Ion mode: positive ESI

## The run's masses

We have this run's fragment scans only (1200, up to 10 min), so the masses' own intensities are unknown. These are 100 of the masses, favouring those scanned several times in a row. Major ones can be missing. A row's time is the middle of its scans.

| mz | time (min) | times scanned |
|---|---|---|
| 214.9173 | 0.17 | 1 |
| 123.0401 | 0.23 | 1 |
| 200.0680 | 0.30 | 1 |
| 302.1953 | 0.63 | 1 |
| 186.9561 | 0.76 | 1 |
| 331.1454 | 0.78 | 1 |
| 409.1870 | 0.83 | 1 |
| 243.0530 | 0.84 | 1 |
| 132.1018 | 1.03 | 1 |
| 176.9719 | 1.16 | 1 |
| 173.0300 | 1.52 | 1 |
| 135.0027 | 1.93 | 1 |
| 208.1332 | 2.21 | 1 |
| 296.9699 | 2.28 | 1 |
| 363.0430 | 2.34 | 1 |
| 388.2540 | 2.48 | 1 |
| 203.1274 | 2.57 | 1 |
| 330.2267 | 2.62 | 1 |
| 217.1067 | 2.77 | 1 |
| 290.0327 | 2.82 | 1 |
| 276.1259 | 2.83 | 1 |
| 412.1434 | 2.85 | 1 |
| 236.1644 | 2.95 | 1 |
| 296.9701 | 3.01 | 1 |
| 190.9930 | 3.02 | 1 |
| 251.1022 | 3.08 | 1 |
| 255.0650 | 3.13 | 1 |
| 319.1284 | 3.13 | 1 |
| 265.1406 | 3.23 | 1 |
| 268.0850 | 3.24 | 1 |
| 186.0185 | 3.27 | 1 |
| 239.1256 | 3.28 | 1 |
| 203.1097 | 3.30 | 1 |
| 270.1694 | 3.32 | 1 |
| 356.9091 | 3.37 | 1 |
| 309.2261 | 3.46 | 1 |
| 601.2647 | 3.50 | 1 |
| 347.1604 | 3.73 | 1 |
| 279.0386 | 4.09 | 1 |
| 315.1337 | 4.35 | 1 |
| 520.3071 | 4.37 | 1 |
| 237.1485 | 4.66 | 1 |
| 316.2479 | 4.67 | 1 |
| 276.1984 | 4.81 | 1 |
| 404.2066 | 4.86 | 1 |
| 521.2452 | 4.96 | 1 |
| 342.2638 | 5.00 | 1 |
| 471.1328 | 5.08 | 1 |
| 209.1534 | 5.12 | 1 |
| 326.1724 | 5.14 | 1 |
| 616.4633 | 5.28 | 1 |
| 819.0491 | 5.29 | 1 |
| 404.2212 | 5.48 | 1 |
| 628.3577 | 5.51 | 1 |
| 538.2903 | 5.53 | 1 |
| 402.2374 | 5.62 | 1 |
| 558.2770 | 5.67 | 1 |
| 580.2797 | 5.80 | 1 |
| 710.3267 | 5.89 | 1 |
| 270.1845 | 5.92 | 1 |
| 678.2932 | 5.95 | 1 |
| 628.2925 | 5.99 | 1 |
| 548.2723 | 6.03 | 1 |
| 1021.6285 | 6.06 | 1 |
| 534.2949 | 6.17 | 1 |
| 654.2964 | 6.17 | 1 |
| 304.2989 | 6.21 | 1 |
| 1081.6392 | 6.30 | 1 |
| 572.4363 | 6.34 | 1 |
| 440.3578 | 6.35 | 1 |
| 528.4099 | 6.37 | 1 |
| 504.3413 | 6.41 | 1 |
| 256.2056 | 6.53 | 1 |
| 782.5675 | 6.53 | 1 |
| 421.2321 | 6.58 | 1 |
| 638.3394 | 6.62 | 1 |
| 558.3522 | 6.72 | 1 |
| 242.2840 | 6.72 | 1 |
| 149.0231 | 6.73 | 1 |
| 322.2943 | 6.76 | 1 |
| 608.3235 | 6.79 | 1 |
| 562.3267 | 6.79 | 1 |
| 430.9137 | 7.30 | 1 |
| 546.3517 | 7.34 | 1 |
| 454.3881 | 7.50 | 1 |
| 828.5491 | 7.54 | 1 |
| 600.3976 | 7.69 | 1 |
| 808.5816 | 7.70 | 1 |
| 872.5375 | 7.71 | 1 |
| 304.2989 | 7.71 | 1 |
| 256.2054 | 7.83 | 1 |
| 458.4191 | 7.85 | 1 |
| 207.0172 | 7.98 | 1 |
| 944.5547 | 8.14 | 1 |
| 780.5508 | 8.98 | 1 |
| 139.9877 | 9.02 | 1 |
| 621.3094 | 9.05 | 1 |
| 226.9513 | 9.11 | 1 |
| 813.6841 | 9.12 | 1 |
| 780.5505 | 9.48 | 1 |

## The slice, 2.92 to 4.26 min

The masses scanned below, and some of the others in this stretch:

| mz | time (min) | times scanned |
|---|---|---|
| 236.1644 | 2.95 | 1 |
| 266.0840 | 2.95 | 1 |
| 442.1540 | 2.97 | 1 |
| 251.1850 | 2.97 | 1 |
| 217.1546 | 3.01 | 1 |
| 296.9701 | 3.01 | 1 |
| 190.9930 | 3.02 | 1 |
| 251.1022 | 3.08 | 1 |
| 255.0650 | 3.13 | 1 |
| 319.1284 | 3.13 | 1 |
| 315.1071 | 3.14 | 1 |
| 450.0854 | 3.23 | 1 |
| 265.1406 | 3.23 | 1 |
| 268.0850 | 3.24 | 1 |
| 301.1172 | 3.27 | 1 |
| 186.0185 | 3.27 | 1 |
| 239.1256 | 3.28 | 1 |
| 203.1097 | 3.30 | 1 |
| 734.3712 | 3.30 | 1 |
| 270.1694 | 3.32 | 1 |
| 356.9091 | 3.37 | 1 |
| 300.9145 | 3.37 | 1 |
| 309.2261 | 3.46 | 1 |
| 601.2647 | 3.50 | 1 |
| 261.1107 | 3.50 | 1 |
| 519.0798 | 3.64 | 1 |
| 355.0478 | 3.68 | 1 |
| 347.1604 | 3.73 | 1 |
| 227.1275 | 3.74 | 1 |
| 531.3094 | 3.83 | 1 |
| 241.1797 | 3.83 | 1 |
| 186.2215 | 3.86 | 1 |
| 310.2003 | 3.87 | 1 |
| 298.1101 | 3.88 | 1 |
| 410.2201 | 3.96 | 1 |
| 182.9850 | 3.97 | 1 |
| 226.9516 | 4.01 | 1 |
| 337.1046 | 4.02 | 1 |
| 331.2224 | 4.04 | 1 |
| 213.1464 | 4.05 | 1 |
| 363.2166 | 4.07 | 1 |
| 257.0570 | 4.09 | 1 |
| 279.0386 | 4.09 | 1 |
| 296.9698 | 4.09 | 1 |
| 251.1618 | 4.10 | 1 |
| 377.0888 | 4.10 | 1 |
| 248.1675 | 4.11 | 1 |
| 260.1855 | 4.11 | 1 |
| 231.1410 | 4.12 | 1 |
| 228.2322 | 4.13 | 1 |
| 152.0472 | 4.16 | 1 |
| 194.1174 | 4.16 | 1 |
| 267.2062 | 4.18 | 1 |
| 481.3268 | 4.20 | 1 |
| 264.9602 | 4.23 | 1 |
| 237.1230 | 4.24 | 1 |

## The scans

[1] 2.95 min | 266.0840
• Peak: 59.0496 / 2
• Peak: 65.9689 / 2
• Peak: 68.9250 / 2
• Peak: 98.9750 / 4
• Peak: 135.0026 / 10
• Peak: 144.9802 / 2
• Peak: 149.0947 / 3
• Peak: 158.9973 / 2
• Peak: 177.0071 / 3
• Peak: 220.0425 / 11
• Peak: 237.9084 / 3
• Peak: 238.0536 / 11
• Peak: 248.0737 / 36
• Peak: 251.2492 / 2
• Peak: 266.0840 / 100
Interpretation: Neutral losses: H2O to 248.0737, C2H4 to 238.0536, C2H6O to 220.0425. Ranked ion formulas (unconfirmed): C13H16NO3S+, score 0.70; C7H17NNaO8+, score 0.16. The first would be C13H15NO3S as [M+H]+. Assuming C13H16NO3S+: fragments: 248.0737 C13H14NO2S+, 238.0536 C11H12NO3S+, 220.0425 C11H10NO2S+, 59.0496 C3H7O+.

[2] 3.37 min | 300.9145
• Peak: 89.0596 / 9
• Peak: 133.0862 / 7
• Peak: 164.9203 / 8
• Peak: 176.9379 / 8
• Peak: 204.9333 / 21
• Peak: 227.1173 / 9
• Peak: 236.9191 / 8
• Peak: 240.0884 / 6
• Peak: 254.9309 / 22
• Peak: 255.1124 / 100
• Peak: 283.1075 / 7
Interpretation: Fragments with one fitting formula: 89.0596 C4H9O2+.

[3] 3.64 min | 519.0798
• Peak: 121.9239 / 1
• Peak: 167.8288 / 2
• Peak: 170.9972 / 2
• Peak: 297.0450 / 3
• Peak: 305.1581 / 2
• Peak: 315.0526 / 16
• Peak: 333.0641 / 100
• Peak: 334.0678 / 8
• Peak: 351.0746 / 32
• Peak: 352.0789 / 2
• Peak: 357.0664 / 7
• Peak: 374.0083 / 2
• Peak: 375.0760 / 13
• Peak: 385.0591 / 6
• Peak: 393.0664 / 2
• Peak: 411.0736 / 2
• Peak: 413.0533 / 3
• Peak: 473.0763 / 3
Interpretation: Ranked ion formulas (unconfirmed): C20H23O14S+, score 0.33.

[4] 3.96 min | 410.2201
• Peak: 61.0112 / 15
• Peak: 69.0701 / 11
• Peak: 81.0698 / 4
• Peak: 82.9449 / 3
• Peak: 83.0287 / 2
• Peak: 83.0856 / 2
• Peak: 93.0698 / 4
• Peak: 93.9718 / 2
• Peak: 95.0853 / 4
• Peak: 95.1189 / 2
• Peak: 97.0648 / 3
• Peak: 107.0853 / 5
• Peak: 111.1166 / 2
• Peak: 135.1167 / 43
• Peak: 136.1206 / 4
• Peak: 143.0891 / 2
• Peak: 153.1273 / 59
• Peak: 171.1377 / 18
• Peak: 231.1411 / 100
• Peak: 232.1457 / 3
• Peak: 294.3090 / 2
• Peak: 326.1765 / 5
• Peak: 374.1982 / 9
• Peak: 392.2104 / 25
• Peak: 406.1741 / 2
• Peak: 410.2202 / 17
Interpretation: Ion C18H36NO7S+, likely [M+H]+ of C18H35NO7S; structure open. (p = 0.77).
Fragment ions: 61.0112 = C2H5S+ | 69.0701 = C5H9+ | 81.0698 = C6H9+ | 95.0853 = C7H11+ | 107.0853 = C8H11+ | 135.1167 = C10H15+ | 153.1273 = C10H17O+ | 171.1377 = C10H19O2+ | 231.1411 = C12H23O2S+ | 374.1982 = C18H32NO5S+ | 392.2104 = C18H34NO6S+ | 410.2202 = C18H36NO7S+ (precursor)

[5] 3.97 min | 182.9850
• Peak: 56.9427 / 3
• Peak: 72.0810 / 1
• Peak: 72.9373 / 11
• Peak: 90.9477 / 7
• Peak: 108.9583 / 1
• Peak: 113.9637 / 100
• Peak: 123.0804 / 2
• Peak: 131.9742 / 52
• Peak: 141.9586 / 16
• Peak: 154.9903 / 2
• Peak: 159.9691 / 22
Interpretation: Reads as inorganic or metal-containing ion. (p = 0.80)

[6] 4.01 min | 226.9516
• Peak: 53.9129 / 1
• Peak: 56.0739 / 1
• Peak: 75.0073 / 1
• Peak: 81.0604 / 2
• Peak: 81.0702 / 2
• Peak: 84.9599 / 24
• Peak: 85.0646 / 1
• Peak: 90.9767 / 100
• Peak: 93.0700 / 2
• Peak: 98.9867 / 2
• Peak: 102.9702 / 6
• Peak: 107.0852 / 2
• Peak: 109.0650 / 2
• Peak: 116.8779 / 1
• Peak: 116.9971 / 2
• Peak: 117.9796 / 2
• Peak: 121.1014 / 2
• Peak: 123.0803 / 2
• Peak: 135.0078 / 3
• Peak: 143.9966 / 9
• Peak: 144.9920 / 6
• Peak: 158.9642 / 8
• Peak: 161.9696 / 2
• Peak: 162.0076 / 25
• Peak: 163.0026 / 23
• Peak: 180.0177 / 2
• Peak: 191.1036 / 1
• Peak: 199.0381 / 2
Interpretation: Reads as salt cluster ion. (p = 0.94)

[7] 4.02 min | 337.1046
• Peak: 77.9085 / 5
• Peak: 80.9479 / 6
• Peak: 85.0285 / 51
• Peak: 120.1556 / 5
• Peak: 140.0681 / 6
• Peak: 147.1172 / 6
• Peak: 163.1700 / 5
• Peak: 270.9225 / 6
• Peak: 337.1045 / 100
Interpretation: [M+Na]+ of C18H18O5, probably Diethylene glycol dibenzoate, O=C(OCCOCCOC(=O)c1ccccc1)c1ccccc1. Another ion of the same compound would help confirm this. (p = 0.78).
Fragment ions: 85.0285 = C4H5O2+ | 147.1172 = C11H15+ | 337.1045 = C18H18NaO5+ (precursor)

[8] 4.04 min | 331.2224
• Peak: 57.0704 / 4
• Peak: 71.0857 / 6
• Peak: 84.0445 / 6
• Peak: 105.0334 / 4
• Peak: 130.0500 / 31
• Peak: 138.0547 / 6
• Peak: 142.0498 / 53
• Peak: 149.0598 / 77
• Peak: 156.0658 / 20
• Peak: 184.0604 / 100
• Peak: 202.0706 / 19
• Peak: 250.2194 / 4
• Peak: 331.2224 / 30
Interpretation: Ion C16H31N2O5+, likely [M+H]+ of C16H30N2O5; structure open. (p = 0.93). Likely class: Carboxylic acids and derivatives.
Fragment ions: 71.0857 = C5H11+ | 84.0445 = C4H6NO+ | 130.0500 = C5H8NO3+ | 138.0547 = C7H8NO2+ | 142.0498 = C6H8NO3+ | 149.0598 = C9H9O2+ | 156.0658 = C7H10NO3+ | 202.0706 = C8H12NO5+ | 331.2224 = C16H31N2O5+ (precursor)
Ranked candidates for C16H30N2O5 [M+H]+: CCCCC(CC)COC(=O)CCNC(CCC(N)=O)C(=O)O (in silico) (0.10) | CCCCCCCCOC(=O)CCNC(CCC(N)=O)C(=O)O (in silico) (0.03) | none of these (0.87)

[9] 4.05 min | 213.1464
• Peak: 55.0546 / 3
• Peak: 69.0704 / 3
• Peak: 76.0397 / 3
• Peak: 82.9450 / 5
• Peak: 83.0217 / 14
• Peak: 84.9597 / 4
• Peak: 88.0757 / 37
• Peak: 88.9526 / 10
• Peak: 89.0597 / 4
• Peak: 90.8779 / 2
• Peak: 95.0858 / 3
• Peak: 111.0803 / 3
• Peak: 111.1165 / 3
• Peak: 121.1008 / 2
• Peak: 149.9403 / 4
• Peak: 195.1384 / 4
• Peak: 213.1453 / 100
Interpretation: Composition C10H22NaO3+; not identified further. Another ion of the same compound would help confirm this.

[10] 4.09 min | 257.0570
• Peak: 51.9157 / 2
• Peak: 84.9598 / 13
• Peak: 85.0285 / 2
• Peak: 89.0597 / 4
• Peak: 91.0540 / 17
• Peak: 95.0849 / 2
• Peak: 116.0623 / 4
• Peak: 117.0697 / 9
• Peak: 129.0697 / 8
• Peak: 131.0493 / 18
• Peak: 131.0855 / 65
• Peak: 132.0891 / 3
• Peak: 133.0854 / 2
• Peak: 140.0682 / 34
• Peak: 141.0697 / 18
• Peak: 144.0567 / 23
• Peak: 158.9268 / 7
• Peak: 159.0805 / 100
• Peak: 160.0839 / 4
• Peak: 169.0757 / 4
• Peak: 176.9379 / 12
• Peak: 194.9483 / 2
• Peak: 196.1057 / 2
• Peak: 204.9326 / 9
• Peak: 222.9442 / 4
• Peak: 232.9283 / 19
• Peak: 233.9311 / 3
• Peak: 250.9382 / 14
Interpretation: Neutral losses: H3PO4 to 159.0805. Fragments with one fitting formula: 131.0855 C10H11+, 129.0697 C10H9+, 117.0697 C9H9+, 91.0540 C7H7+. Often a marker: 91.0540 (benzyl or tropylium); isomers are possible.

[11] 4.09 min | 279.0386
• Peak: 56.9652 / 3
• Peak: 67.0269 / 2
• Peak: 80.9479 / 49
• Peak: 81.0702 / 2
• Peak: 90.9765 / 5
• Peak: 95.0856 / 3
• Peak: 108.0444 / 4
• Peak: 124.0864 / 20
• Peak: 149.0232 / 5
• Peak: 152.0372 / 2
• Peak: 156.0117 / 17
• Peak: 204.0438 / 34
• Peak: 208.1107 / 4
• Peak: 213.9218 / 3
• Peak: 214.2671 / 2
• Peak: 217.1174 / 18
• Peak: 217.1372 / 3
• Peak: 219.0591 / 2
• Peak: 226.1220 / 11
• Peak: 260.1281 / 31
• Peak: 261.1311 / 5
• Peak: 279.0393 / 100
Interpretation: Fragments with one fitting formula: 124.0864 C6H10N3+, 108.0444 C6H6NO+.

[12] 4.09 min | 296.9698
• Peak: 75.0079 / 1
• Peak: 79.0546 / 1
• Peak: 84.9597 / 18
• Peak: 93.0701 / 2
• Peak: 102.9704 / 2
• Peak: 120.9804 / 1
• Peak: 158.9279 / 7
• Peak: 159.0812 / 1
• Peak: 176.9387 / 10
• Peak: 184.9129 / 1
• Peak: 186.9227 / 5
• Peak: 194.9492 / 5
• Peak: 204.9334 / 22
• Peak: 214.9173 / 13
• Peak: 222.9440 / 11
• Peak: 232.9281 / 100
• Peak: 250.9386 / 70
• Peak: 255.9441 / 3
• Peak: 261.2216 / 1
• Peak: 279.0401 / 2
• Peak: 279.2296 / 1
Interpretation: Reads as inorganic or metal-containing ion. (p = 0.80)

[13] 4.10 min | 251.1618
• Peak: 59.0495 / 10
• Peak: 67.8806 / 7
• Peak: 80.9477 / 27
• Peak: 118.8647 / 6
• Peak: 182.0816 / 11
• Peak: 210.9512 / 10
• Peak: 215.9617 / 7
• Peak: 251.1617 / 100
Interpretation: Ion formula probably C13H24NaO3+. Another ion of the same compound would help confirm this.

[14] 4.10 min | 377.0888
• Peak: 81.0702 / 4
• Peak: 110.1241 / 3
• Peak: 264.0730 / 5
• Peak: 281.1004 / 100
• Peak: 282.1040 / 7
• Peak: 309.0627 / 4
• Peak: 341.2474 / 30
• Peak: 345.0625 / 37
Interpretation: Ion C14H18N4NaO5S+, likely [M+Na]+ of C14H18N4O5S; structure open. Another ion of the same compound would help confirm this. (p = 0.90).
Fragment ions: 81.0702 = C6H9+ | 281.1004 = C13H14N4NaO2+ | 309.0627 = C10H14N4NaO4S+ | 345.0625 = C13H14N4NaO4S+

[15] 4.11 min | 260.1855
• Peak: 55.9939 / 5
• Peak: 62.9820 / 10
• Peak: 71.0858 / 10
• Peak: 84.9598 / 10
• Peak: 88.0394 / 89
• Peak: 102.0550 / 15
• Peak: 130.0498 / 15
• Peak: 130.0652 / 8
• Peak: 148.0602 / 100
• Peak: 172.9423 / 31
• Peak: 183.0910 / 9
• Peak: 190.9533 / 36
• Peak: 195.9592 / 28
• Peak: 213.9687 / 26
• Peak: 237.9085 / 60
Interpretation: Ion formula probably C13H26NO4+. This spectrum alone may not be enough to confirm it. (p = 0.80).
Fragment ions: 71.0858 = C5H11+ | 88.0394 = C3H6NO2+ | 102.0550 = C4H8NO2+ | 130.0498 = C5H8NO3+ | 130.0652 = C9H8N+ | 148.0602 = C5H10NO4+

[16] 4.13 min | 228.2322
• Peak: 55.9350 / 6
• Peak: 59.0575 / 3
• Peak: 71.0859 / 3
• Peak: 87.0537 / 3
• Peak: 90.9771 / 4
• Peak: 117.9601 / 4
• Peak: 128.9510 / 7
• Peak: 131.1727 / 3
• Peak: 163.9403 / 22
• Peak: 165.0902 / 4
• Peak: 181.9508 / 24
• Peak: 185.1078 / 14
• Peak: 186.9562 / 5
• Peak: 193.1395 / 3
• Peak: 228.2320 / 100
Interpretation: Reads as inorganic or metal-containing ion. A better scan would help confirm this. (p = 0.78)

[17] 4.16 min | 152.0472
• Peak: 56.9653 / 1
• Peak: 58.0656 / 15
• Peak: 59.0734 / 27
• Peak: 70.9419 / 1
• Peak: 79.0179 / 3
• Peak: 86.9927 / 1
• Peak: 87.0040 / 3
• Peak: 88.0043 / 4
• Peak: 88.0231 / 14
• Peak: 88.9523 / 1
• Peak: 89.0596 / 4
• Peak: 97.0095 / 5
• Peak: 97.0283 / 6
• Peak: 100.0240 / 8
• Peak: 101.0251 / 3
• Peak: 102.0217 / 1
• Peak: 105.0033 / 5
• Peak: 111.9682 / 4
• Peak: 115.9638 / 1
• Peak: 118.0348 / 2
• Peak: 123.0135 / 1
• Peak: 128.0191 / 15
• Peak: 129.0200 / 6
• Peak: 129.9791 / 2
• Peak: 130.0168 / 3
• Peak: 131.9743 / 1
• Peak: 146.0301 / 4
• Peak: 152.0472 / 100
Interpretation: Ion formula probably C6H11KNO+. Another ion of the same compound would help confirm this.

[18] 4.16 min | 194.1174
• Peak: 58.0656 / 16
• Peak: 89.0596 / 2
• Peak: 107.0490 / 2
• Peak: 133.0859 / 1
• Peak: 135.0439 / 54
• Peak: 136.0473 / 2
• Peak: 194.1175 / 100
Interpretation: Tentatively (4-carboxyphenyl)methyl-trimethylazanium, C[N+](C)(C)Cc1ccc(C(=O)O)cc1 (C11H16NO2, [M]+). (p = 0.58).
Fragment ions: 58.0656 = C3H8N+ | 107.0490 = C7H7O+ | 135.0439 = C8H7O2+ | 194.1175 = C11H16NO2+ (precursor)
Ranked candidates for C11H16NO2 [M]+: (4-carboxyphenyl)methyl-trimethylazanium, C[N+](C)(C)Cc1ccc(C(=O)O)cc1 (0.58) | (3-carboxyphenyl)methyl-trimethylazanium, C[N+](C)(C)Cc1cccc(C(=O)O)c1 (0.06) | none of these (0.36)

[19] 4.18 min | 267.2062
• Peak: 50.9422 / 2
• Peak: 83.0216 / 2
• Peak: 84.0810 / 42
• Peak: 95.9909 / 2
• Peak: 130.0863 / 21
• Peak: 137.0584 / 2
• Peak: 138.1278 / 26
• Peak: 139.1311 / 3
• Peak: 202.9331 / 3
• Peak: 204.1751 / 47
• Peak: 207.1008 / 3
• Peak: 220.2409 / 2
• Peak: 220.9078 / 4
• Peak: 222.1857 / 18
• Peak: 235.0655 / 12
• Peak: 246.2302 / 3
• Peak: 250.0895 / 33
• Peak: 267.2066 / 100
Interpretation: Tentatively 2-amino-6-(2-pentylpyrrol-1-yl)hexanoic acid, CCCCCc1cccn1CCCCC(N)C(=O)O (C15H26N2O2, [M+H]+). (p = 0.61). Likely class: Carboxylic acids and derivatives.
Fragment ions: 84.0810 = C5H10N+ | 130.0863 = C6H12NO2+ | 138.1278 = C9H16N+ | 204.1751 = C14H22N+ | 222.1857 = C14H24NO+ | 267.2066 = C15H27N2O2+ (precursor)
Ranked candidates for C15H26N2O2 [M+H]+: 2-amino-6-(2-pentylpyrrol-1-yl)hexanoic acid, CCCCCc1cccn1CCCCC(N)C(=O)O (0.61) | CCCC=CCC=CC=NCCCCC(N)C(=O)O (in silico) (0.03) | none of these (0.36)

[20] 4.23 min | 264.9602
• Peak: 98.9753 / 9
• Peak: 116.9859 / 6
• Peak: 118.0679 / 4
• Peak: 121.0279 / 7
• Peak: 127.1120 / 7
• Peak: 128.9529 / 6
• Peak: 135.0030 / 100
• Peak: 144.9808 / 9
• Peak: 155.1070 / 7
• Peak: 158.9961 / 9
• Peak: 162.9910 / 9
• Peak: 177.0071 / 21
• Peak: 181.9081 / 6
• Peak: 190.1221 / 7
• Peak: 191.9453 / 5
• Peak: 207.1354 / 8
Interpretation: Unknown.

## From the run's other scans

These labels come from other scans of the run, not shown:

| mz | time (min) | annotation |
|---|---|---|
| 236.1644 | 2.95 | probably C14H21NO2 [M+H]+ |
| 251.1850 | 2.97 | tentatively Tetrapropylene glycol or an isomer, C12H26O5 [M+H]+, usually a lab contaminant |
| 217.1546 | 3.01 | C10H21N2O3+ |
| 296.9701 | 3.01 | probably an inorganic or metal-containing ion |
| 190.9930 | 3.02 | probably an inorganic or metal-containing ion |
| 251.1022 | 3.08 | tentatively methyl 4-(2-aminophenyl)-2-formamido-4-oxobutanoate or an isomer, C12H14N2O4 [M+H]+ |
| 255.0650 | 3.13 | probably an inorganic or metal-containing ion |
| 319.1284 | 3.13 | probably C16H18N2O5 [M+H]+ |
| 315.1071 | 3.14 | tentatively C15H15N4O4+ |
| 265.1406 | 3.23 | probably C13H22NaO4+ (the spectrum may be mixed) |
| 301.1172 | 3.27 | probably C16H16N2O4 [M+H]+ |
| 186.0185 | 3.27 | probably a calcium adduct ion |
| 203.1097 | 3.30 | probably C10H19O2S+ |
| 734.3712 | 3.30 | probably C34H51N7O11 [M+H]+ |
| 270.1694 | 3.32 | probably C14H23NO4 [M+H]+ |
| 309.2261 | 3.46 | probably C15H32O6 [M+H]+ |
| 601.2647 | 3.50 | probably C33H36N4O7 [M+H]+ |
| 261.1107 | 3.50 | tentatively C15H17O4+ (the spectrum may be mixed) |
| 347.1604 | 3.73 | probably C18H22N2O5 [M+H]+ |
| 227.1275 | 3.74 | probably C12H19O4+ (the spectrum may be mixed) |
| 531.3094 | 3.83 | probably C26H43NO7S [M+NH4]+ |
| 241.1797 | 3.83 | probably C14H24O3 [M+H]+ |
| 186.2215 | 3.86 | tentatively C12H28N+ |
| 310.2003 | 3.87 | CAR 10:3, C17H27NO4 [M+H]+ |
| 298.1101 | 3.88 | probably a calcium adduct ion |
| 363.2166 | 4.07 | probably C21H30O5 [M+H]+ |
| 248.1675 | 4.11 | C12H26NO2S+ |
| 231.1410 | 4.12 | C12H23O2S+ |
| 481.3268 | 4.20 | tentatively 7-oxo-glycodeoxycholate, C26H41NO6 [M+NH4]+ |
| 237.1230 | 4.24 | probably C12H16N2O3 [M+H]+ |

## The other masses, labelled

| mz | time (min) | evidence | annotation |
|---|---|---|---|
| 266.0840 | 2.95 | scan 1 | unlabelled |
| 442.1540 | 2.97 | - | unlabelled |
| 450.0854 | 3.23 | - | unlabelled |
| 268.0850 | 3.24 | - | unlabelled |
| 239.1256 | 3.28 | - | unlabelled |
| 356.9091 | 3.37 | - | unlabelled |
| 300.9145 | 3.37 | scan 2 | unlabelled |
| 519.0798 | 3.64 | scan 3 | unlabelled |
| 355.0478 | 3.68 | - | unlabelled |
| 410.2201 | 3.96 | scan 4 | probably C18H35NO7S [M+H]+ |
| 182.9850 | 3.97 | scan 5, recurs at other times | probably an inorganic or metal-containing ion (perhaps background, or a peak's tail) |
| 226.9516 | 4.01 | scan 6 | probably a salt cluster ion |
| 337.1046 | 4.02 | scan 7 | likely Diethylene glycol dibenzoate, C18H18O5 [M+Na]+, usually a lab contaminant |
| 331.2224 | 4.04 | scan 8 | probably C16H30N2O5 [M+H]+ |
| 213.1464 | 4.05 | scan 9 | probably C10H22NaO3+ |
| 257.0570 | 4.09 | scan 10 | unlabelled |
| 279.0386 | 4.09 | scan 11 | unlabelled |
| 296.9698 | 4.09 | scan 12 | probably an inorganic or metal-containing ion |
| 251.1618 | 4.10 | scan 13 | tentatively C13H24NaO3+ |
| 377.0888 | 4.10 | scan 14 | probably C14H18N4O5S [M+Na]+ |
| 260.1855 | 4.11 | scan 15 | tentatively C13H26NO4+ |
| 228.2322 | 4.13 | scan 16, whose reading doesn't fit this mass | unlabelled |
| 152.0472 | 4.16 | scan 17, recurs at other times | tentatively C6H11KNO+ (perhaps background, or a peak's tail) |
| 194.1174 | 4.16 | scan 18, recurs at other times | tentatively (4-carboxyphenyl)methyl-trimethylazanium, C11H16NO2 [M]+, usually a lab contaminant (perhaps background, or a peak's tail) |
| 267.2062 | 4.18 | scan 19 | tentatively 2-amino-6-(2-pentylpyrrol-1-yl)hexanoic acid, C15H26N2O2 [M+H]+ |
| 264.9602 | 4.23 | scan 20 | unlabelled |